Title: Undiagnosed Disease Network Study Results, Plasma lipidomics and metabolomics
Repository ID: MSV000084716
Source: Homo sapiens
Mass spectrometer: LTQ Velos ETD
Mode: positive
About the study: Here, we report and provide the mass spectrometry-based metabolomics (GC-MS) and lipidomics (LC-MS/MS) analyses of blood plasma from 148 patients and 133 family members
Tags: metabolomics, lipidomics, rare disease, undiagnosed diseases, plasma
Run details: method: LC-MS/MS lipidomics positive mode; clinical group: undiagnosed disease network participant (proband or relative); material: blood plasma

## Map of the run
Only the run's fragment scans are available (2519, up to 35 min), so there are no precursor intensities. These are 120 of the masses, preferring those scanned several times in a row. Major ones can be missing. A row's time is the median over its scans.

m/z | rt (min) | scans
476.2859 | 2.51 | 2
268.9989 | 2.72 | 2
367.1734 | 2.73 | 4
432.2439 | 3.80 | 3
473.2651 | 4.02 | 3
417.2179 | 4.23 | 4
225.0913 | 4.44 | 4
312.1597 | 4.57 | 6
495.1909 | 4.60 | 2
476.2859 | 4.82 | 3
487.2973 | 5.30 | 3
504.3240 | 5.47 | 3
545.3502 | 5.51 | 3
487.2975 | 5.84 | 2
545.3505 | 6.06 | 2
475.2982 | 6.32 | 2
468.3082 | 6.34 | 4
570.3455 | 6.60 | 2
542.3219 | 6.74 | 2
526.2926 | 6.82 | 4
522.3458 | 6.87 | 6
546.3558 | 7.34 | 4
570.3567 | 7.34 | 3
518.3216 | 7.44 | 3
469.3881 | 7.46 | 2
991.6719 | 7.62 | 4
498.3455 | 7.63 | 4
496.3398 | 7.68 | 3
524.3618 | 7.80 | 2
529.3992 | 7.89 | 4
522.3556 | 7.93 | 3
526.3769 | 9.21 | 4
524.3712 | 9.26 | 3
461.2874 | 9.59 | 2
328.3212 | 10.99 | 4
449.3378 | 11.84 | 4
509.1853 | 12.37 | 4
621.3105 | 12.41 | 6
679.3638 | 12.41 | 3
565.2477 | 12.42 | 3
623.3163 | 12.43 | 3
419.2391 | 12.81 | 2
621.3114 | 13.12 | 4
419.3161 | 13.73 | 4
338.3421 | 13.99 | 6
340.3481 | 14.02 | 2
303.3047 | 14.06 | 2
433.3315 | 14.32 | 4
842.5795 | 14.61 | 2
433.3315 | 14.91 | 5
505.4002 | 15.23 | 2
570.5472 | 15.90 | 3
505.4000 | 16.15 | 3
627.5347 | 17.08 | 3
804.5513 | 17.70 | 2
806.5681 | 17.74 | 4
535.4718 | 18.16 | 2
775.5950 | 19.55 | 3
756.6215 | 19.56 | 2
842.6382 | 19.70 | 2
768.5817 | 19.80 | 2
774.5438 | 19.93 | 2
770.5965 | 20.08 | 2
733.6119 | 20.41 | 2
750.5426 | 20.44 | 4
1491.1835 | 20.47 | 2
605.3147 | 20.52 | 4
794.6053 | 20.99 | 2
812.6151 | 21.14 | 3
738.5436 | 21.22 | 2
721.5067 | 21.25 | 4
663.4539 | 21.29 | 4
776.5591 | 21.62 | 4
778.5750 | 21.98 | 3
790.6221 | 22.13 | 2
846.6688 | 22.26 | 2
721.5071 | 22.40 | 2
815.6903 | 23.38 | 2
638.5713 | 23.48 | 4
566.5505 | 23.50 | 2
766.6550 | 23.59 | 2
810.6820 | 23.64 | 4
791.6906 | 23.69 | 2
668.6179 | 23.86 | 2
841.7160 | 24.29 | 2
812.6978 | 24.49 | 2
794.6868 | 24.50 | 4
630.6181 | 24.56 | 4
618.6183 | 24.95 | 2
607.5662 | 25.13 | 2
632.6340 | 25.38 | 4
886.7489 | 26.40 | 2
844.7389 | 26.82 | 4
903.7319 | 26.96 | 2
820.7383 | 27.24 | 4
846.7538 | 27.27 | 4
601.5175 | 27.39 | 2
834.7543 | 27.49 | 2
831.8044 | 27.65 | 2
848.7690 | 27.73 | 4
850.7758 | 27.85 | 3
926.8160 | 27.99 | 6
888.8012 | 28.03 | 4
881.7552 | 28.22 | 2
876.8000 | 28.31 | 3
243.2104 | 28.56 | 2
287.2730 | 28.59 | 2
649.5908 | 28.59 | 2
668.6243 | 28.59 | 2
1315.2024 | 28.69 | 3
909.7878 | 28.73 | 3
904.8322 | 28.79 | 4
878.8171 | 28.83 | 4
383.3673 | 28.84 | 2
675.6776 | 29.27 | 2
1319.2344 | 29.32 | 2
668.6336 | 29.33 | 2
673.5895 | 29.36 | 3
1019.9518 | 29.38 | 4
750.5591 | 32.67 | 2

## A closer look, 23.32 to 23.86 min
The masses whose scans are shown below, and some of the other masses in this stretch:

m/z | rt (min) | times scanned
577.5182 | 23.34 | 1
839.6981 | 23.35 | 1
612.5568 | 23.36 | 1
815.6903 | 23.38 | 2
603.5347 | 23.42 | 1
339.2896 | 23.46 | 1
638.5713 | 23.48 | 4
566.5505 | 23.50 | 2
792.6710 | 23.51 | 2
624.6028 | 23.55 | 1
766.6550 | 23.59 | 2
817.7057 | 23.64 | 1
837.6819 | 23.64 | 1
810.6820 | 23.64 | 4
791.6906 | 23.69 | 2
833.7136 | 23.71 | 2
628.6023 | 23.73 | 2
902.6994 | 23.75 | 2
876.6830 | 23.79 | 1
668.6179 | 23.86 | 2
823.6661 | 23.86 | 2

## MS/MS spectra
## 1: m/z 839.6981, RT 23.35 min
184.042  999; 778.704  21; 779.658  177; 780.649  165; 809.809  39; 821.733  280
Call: Tentative composition C49H96N2O6P+. A better scan would help confirm this.

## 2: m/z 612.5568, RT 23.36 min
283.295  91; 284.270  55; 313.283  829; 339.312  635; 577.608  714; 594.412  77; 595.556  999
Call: Composition C37H74NO5+; not identified further.

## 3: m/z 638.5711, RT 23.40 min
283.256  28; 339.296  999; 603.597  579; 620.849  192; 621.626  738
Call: Composition C39H76NO5+; not identified further. A better scan would help confirm this. Some main peaks are unassigned, so the spectrum may be mixed.

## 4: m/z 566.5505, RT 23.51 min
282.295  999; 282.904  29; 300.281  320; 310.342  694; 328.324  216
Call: Tentative composition C36H72NO3+. Some main peaks are unassigned, so the spectrum may be mixed.

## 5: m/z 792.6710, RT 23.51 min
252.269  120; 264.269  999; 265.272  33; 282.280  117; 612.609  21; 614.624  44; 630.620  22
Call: Probably HexCer 42:2;O2, C48H91NO8, as [M+H-H2O]+.
Assigned peaks: 252.269 = C17H34N+; 264.269 = C18H34N+; 282.280 = C18H36NO+; 614.624 = C42H80NO+

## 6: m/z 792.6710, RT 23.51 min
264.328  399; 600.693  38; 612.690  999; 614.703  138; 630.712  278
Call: Tentative composition C48H90NO7+. A better scan would help confirm this. Some main peaks are unassigned, so the spectrum may be mixed.

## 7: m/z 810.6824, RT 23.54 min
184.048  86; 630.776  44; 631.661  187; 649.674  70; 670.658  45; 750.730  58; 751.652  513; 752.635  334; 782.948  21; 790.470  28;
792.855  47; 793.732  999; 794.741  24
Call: Tentative composition C48H92NO8+.

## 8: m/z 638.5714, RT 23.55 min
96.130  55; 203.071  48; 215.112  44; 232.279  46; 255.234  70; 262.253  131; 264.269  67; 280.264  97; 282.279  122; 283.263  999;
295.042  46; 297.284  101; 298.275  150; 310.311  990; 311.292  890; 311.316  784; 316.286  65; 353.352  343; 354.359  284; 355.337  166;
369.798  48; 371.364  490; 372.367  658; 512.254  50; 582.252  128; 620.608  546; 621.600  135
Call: Composition C39H76NO5+; not identified further.

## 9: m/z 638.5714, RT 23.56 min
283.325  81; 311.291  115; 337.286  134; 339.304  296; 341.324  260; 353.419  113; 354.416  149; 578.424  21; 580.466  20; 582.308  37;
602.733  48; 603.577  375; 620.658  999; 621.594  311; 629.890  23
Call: Tentative composition C39H76NO5+. Some main peaks are unassigned, so the spectrum may be mixed.

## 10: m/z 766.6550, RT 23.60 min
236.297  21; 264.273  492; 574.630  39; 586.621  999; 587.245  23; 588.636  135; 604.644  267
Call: Composition C46H88NO7+; not identified further. A better scan would help confirm this.

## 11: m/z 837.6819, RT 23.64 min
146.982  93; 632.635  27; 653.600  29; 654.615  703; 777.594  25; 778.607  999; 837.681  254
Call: Probably SM 42:1;O2, C47H95N2O6P, as [M+Na]+.
Assigned peaks: 146.982 = C2H5NaO4P+; 654.615 = C42H81NNaO2+; 778.607 = C44H86NNaO6P+ loss of C3H9N; 837.681 = C47H95N2NaO6P+ (precursor)

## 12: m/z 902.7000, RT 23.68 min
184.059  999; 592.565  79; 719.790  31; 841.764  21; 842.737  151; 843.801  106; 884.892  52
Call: Tentative composition C54H97NO7P+. A better scan would help confirm this.

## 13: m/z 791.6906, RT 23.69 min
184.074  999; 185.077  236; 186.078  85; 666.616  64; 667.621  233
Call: Tentatively the lipid SM 40:0;O2 (C45H93N2O6P, [M+H]+). What was isolated is the M+2 isotope of that ion.

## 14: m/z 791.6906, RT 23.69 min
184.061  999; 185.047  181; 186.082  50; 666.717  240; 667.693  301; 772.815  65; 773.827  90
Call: Tentative composition C45H94N2O6P+. What was isolated is the M+2 isotope of that ion.

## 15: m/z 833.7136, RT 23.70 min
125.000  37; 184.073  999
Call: C47H98N2O7P+; most likely C47H97N2O7P as [M+H]+. No structure assigned. A better scan would help confirm this.
Assigned peaks: 184.073 = C5H15NO4P+

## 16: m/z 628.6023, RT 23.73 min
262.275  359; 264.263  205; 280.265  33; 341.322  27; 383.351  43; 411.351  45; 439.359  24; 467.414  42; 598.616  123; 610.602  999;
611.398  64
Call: Composition C42H78NO2+; not identified further. A better scan would help confirm this. Some main peaks are unassigned, so the spectrum may be mixed.

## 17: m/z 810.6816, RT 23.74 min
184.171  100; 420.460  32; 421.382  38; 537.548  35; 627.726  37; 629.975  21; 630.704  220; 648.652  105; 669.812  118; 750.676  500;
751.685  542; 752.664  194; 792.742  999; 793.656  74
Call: Tentative composition C48H92NO8+. A better scan would help confirm this.

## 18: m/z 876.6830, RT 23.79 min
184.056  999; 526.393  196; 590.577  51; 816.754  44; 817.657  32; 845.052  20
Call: Tentative composition C52H95NO7P+. A better scan would help confirm this.

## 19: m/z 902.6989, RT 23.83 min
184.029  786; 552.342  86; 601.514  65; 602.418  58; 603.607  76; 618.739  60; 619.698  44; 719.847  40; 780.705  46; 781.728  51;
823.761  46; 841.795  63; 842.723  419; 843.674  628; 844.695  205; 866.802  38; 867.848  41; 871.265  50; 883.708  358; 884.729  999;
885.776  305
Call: Tentative composition C54H97NO7P+. A better scan would help confirm this.

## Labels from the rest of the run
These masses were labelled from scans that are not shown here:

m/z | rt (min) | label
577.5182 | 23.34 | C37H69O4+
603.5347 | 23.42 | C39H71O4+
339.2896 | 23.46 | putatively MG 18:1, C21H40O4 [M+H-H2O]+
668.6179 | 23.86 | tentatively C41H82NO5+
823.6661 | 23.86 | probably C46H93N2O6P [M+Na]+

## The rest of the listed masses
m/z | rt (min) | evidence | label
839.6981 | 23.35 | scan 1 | tentatively C49H96N2O6P+
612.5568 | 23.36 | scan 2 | probably C37H74NO5+
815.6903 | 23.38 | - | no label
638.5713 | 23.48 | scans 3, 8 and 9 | probably C39H76NO5+ (the spectrum may be mixed)
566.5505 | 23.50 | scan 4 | tentatively C36H72NO3+ (the spectrum may be mixed)
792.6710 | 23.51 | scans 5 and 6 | likely HexCer 42:2;O2, C48H91NO8 [M+H-H2O]+
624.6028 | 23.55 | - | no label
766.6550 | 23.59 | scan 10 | probably C46H88NO7+
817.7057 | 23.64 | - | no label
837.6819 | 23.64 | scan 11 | likely SM 42:1;O2, C47H95N2O6P [M+Na]+
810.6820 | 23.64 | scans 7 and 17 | tentatively C48H92NO8+
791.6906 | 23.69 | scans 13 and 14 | perhaps an isotope peak of C45H94N2O6P+
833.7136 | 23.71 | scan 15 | probably C47H97N2O7P [M+H]+
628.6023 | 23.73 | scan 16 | probably C42H78NO2+ (the spectrum may be mixed)
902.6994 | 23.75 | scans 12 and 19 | tentatively C54H97NO7P+
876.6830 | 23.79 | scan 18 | tentatively C52H95NO7P+